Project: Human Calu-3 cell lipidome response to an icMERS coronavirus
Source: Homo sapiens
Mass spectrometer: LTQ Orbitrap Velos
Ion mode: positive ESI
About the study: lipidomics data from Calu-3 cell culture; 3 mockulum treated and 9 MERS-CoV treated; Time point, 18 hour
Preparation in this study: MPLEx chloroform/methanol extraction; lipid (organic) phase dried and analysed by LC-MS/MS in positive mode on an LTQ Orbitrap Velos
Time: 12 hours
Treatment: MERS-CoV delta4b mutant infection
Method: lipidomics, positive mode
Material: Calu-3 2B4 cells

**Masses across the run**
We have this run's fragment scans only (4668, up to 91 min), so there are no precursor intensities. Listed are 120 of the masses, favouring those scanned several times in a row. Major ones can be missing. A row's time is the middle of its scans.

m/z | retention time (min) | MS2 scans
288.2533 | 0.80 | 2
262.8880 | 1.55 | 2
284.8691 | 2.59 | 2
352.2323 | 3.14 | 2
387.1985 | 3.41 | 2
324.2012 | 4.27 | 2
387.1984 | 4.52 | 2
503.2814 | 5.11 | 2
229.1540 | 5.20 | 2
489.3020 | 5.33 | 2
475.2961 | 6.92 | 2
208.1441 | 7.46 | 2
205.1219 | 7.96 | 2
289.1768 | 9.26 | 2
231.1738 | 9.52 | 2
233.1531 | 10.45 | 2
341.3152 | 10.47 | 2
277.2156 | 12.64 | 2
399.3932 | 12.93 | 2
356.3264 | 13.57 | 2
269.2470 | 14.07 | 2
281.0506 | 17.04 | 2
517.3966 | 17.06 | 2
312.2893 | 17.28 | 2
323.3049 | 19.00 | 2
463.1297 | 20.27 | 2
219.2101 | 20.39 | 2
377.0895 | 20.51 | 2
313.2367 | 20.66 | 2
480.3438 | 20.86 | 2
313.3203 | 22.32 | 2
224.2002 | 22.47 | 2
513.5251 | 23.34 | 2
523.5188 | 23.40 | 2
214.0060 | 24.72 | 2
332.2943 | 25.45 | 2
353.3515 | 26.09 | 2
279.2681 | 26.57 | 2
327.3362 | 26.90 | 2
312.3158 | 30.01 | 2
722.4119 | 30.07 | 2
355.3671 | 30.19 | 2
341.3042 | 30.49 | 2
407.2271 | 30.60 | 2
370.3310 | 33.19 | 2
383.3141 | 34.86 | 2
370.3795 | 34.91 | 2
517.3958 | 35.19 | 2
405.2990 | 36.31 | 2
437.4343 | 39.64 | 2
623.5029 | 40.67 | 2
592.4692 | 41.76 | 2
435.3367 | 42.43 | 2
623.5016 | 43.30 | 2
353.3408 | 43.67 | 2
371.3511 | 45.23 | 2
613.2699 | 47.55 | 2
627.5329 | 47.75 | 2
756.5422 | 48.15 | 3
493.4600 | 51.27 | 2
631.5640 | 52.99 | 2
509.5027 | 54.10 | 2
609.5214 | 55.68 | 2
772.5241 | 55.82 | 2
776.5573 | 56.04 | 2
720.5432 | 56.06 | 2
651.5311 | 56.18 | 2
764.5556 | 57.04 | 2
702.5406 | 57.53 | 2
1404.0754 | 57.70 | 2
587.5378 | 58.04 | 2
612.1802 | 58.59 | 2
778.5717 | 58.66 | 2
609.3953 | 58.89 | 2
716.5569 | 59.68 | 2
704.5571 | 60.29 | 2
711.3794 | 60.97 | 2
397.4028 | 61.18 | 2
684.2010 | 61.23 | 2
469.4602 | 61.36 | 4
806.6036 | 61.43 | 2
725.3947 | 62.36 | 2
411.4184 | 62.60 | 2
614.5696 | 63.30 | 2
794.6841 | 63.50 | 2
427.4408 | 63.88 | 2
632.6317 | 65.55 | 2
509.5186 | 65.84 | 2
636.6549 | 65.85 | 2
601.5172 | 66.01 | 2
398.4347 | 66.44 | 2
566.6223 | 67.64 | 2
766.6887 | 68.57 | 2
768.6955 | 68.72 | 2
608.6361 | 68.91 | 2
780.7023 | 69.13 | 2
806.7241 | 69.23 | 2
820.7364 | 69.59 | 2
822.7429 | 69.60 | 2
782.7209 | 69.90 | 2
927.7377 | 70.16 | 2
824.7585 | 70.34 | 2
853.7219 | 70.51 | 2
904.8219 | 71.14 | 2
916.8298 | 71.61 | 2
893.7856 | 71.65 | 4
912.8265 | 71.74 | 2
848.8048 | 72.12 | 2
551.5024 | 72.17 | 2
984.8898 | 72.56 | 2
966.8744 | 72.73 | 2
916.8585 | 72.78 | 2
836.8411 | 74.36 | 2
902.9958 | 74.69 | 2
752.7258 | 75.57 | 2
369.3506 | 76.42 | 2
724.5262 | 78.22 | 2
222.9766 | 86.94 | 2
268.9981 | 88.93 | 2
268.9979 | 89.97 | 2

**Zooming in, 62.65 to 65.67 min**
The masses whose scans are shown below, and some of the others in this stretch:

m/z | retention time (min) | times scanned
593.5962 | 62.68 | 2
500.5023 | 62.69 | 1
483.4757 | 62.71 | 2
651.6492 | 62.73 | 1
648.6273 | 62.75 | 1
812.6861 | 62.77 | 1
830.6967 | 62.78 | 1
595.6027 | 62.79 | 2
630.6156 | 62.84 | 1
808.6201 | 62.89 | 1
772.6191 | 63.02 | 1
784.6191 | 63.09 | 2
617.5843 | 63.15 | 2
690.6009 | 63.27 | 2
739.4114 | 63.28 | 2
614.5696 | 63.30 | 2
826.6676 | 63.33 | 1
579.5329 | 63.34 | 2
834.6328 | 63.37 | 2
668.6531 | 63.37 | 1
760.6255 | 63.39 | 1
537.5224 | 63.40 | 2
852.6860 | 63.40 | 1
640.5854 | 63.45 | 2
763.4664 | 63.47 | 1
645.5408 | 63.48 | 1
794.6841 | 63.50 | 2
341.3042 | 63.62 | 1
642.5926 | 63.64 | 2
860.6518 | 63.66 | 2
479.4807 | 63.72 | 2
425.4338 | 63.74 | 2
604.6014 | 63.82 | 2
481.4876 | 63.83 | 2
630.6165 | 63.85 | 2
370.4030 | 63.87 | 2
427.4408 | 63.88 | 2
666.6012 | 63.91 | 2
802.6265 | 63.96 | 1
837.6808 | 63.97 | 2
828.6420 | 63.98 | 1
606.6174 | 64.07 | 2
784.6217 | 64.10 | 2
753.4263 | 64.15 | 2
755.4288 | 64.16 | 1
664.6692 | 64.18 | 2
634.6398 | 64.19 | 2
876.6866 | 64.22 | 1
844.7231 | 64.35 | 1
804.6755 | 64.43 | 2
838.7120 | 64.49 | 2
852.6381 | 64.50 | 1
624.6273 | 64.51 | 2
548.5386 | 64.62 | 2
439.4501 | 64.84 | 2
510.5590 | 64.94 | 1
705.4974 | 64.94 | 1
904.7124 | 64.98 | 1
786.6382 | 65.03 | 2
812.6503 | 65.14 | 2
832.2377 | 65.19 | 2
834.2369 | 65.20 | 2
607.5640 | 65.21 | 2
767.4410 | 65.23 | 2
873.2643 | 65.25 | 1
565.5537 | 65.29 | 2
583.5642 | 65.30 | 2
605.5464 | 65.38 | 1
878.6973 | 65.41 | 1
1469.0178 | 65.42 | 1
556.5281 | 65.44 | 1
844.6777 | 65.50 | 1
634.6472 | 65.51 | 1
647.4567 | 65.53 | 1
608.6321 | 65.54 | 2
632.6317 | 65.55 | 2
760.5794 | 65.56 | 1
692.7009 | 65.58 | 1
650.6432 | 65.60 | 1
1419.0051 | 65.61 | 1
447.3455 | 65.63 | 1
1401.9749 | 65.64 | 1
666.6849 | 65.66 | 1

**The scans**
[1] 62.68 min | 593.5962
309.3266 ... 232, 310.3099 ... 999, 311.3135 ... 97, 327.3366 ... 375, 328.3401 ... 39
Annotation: [M+H]+ of C38H76N2O2; probably CCCCCCCCCCCCCCCCCC(=O)NCCNC(=O)CCCCCCCCCCCCCCCCC or a near isomer. Class: Fatty Acyls.
Annotated peaks:
  m/z 309.3266 C20H41N2+
  m/z 310.3099 C20H40NO+
  m/z 327.3366 C20H43N2O+

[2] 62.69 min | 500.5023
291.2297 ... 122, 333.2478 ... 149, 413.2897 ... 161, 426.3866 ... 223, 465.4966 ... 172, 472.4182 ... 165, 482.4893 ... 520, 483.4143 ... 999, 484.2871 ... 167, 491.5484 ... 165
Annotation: Best ion formula, uncertain: C31H66NO3+. Some main peaks are unassigned, so the spectrum may be mixed.

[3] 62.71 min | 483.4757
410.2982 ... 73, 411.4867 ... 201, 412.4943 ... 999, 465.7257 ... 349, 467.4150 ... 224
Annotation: Best ion formula, uncertain: C31H63O3+. This scan alone may not settle the call.

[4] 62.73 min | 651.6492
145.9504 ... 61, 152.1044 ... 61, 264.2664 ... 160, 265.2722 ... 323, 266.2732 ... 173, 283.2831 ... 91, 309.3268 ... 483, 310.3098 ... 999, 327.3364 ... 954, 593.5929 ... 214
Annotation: Reads as inorganic or metal-containing ion. This scan alone may not settle the call.

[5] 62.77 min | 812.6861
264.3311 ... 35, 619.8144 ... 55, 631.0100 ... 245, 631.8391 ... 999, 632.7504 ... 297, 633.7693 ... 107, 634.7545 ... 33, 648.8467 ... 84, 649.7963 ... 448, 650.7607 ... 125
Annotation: Best ion formula, uncertain: C48H95NO6P+. Another ion of the same compound would help confirm this. Some main peaks are unassigned, so the spectrum may be mixed.

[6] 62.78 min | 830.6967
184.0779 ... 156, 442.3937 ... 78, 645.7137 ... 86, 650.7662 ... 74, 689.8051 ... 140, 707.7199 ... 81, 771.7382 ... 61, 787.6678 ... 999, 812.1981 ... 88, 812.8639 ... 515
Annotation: Best ion formula, uncertain: C48H97NO7P+. Some main peaks are unassigned, so the spectrum may be mixed.

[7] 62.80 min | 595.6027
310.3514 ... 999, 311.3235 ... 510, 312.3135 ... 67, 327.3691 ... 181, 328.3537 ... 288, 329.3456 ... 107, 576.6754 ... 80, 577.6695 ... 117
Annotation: Best ion formula, uncertain: C38H77N2O2+. What was isolated is the M+2 isotope of that ion.

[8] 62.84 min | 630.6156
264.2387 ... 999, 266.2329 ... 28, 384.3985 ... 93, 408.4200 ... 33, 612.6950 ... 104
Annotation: The ion is C42H80NO2+. This scan alone may not settle the call. Some main peaks are unassigned, so the spectrum may be mixed.

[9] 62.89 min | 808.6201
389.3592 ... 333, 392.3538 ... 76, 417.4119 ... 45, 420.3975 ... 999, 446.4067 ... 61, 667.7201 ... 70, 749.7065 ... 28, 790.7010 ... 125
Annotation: The ion is C47H87NO7P+. This scan alone may not settle the call.

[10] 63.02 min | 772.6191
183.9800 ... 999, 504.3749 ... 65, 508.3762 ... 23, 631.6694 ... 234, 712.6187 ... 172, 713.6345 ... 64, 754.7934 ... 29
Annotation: A weak lead: PC O-36:2, C44H86NO7P, [M+H]+. This scan alone may not settle the call.

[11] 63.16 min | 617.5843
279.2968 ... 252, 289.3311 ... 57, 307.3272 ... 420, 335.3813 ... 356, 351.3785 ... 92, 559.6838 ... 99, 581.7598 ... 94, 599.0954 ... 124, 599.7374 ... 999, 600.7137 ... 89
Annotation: Best ion formula, uncertain: C41H77O3+. This scan alone may not settle the call. Some main peaks are unassigned, so the spectrum may be mixed.

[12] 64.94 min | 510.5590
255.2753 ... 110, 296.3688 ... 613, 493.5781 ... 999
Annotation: The ion is C34H72NO+. This scan alone may not settle the call.

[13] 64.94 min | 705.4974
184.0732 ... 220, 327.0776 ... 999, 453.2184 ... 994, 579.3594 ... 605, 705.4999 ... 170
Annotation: Best ion formula, uncertain: C45H70O4P+. This scan alone may not settle the call.
Structure candidates for C45H69O4P [M+H]+, most likely first:
  tris(4-nonylphenyl) phosphate, CCCCCCCCCc1ccc(OP(=O)(Oc2ccc(CCCCCCCCC)cc2)Oc2ccc(CCCCCCCCC)cc2)cc1: 0.05
  tris(2-nonylphenyl) phosphate, CCCCCCCCCc1ccccc1OP(=O)(Oc1ccccc1CCCCCCCCC)Oc1ccccc1CCCCCCCCC: 0.05
  something else: 0.90
Annotated peaks:
  m/z 327.0776 C18H16O4P+
  m/z 453.2184 C27H34O4P+
  m/z 579.3594 C36H52O4P+
  m/z 705.4999 C45H70O4P+ (precursor)

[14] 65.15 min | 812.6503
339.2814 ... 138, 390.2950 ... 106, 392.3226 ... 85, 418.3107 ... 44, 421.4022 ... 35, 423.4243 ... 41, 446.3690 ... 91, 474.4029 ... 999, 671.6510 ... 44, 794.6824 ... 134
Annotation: Best ion formula, uncertain: C47H91NO7P+.

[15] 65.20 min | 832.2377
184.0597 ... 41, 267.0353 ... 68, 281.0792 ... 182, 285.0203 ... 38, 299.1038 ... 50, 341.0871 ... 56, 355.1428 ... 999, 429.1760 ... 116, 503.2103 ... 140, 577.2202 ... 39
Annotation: Reads as siloxane background ion. This scan alone may not settle the call.

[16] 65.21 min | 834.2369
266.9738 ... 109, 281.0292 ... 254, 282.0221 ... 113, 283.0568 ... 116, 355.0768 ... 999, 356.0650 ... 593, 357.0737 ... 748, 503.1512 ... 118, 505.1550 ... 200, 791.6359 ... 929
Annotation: Reads as siloxane background ion. This scan alone may not settle the call.

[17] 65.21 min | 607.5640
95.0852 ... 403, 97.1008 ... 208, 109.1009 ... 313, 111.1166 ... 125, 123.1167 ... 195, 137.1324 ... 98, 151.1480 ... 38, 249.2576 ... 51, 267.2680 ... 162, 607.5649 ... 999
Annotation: The ion is C39H75O4+. Class: Glycerolipids.
Annotated peaks:
  m/z 95.0852 C7H11+
  m/z 97.1008 C7H13+
  m/z 109.1009 C8H13+
  m/z 111.1166 C8H15+
  m/z 123.1167 C9H15+
  m/z 137.1324 C10H17+
  m/z 151.1480 C11H19+
  m/z 249.2576 C18H33+
  m/z 267.2680 C18H35O+
  m/z 607.5649 C39H75O4+ (precursor)

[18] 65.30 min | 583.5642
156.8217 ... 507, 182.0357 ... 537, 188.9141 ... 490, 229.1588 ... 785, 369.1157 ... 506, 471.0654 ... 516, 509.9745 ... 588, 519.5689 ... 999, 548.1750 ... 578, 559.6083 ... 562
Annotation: Best ion formula, uncertain: C37H75O4+. This scan alone may not settle the call.

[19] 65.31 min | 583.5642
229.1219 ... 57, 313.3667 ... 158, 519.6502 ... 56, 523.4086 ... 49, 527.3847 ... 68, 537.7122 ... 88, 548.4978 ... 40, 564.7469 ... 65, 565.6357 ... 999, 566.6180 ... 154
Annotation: Best ion formula, uncertain: C37H75O4+. This scan alone may not settle the call.

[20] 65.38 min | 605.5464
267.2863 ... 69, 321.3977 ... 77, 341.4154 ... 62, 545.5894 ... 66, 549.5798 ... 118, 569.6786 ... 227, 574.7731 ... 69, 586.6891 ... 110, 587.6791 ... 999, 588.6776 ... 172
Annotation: Reads as inorganic or metal-containing ion.

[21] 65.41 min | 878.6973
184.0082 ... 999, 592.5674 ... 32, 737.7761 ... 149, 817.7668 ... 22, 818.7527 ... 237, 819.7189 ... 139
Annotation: Best ion formula, uncertain: C52H97NO7P+.

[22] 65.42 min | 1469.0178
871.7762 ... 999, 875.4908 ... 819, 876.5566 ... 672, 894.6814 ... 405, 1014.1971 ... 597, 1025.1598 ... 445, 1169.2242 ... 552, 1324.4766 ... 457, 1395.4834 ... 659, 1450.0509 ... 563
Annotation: Best ion formula, uncertain: C81H148NO17P2+. Some main peaks are unassigned, so the spectrum may be mixed.

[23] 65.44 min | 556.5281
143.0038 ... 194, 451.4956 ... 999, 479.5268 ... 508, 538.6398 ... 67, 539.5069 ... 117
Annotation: Best ion formula, uncertain: C34H70NO4+. This scan alone may not settle the call.

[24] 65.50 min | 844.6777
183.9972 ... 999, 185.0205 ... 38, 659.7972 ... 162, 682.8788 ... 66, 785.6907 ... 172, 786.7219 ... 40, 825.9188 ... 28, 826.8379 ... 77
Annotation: Best ion formula, uncertain: C48H95NO8P+. This scan alone may not settle the call. Some main peaks are unassigned, so the spectrum may be mixed.

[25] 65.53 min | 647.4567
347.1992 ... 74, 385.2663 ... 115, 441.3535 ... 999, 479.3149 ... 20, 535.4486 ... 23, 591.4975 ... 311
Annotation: The ion is C42H64O3P+. This scan alone may not settle the call.

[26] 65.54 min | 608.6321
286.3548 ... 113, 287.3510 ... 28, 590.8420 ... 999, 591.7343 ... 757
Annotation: Best ion formula, uncertain: C40H82NO2+. Some main peaks are unassigned, so the spectrum may be mixed.

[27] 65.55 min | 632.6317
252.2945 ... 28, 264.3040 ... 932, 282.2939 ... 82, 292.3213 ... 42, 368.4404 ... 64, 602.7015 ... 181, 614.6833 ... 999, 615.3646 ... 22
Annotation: The ion is C42H82NO2+. This scan alone may not settle the call. Some main peaks are unassigned, so the spectrum may be mixed.

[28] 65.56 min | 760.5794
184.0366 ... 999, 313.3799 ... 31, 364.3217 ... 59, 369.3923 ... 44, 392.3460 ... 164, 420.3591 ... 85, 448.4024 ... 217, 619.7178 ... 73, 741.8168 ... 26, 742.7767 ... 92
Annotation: Best ion formula, uncertain: C42H83NO8P+. This scan alone may not settle the call.
Annotated peaks:
  m/z 184.0366 C4H11NO5P+
  m/z 364.3217 C23H42NO2+
  m/z 420.3591 C23H51NO3P+

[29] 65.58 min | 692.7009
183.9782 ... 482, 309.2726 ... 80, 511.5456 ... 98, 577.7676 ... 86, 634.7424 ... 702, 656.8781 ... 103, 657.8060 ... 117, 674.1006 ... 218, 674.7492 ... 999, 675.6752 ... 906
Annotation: Reads as inorganic or metal-containing ion.

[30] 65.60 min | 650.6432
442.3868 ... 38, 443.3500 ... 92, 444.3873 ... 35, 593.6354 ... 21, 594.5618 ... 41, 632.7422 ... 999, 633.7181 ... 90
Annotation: Best ion formula, uncertain: C42H84NO3+. This scan alone may not settle the call.

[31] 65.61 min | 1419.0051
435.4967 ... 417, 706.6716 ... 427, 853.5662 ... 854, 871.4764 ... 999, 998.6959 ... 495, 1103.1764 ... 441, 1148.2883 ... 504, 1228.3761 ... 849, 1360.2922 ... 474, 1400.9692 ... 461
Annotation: Best ion formula, uncertain: C77H146NO17P2+. This scan alone may not settle the call. Some main peaks are unassigned, so the spectrum may be mixed.

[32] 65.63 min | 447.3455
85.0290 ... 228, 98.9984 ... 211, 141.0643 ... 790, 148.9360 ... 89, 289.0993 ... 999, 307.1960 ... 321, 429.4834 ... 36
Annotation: Best ion formula, uncertain: C28H47O4+. This scan alone may not settle the call. Some main peaks are unassigned, so the spectrum may be mixed.

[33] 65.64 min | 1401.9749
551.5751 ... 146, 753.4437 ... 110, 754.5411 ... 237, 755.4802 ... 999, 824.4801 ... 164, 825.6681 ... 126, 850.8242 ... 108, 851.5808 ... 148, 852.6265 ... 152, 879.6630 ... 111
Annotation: Best ion formula, uncertain: C77H143O17P2+. Another ion of the same compound would help confirm this. Some main peaks are unassigned, so the spectrum may be mixed.

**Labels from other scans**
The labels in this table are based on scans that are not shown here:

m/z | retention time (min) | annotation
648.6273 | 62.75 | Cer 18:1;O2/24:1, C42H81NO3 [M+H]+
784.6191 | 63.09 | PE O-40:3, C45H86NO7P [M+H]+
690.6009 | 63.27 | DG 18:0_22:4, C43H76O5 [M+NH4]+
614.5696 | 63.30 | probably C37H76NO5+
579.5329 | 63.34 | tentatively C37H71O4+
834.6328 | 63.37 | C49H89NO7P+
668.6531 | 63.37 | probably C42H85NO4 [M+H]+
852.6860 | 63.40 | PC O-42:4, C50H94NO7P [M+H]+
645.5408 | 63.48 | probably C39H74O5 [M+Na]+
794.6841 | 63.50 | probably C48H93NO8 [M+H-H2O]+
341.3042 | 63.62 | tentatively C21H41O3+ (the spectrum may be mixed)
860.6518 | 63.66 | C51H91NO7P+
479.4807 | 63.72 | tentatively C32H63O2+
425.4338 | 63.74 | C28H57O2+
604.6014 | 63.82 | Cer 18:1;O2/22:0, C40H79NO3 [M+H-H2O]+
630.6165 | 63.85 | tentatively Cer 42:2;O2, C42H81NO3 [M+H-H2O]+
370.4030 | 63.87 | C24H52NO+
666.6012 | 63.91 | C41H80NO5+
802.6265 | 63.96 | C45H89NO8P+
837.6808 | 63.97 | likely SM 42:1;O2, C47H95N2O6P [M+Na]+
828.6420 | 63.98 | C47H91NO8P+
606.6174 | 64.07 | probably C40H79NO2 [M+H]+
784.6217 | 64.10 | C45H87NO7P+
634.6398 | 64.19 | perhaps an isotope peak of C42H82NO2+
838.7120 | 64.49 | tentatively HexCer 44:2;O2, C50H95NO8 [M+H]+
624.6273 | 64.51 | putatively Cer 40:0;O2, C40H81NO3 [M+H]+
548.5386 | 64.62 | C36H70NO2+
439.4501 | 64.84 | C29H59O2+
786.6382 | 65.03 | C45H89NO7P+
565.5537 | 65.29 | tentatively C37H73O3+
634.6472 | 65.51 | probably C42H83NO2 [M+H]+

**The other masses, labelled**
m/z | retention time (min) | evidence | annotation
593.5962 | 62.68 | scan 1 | likely CCCCCCCCCCCCCCCCCC(=O)NCCNC(=O)CCCCCCCCCCCCCCCCC or an isomer, C38H76N2O2 [M+H]+, usually a lab contaminant
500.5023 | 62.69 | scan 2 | tentatively C31H66NO3+ (the spectrum may be mixed)
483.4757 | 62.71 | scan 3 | tentatively C31H63O3+
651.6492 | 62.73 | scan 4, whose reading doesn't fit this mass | unlabelled
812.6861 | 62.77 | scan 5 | tentatively C48H95NO6P+ (the spectrum may be mixed)
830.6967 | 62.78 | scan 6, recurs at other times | tentatively C48H97NO7P+ (the spectrum may be mixed) (perhaps background, or a peak's tail)
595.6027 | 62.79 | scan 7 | perhaps an isotope peak of C38H77N2O2+
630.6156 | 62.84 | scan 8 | probably C42H80NO2+ (the spectrum may be mixed)
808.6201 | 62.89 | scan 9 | probably C47H87NO7P+
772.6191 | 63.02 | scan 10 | tentatively PC O-36:2, C44H86NO7P [M+H]+
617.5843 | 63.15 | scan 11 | tentatively C41H77O3+ (the spectrum may be mixed)
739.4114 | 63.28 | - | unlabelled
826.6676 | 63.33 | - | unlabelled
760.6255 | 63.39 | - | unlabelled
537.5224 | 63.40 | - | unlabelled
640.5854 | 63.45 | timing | probably [M+NH4]+ of the molecule that gives 645.5408 (C39H74O5)
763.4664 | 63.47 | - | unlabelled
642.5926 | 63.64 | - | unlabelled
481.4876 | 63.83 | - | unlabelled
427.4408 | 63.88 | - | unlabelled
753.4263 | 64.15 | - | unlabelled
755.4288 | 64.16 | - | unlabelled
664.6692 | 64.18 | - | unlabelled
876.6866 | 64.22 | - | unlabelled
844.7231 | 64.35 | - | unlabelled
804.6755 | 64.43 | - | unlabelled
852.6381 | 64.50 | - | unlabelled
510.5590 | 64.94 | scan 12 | probably C34H72NO+
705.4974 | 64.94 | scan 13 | tentatively C45H70O4P+
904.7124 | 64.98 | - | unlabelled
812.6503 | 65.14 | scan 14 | tentatively C47H91NO7P+
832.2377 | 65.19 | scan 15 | probably a siloxane background ion
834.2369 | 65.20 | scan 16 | probably a siloxane background ion
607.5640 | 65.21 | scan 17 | C39H75O4+
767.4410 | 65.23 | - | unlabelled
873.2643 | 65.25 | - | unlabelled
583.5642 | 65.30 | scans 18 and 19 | tentatively C37H75O4+
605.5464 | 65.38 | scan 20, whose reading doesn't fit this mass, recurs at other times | unlabelled (perhaps background, or a peak's tail)
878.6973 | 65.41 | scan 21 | tentatively C52H97NO7P+
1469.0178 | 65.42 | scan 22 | tentatively C81H148NO17P2+ (the spectrum may be mixed)
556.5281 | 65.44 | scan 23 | tentatively C34H70NO4+
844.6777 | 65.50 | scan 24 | tentatively C48H95NO8P+ (the spectrum may be mixed)
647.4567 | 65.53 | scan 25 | probably C42H64O3P+
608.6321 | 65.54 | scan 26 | tentatively C40H82NO2+ (the spectrum may be mixed)
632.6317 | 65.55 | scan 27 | probably C42H82NO2+ (the spectrum may be mixed)
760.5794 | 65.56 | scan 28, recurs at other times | tentatively C42H83NO8P+ (perhaps background, or a peak's tail)
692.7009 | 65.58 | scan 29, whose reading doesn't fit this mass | unlabelled
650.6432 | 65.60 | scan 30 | tentatively C42H84NO3+
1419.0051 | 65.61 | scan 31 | tentatively C77H146NO17P2+ (the spectrum may be mixed)
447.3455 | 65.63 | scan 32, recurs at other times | tentatively C28H47O4+ (the spectrum may be mixed) (perhaps background, or a peak's tail)
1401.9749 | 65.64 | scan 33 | tentatively C77H143O17P2+ (the spectrum may be mixed)
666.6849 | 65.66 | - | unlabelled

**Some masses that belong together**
- At 63.48 min, 2 masses probably come from one molecule, C39H74O5: 645.5408 [M+Na]+ and 640.5854 [M+NH4]+.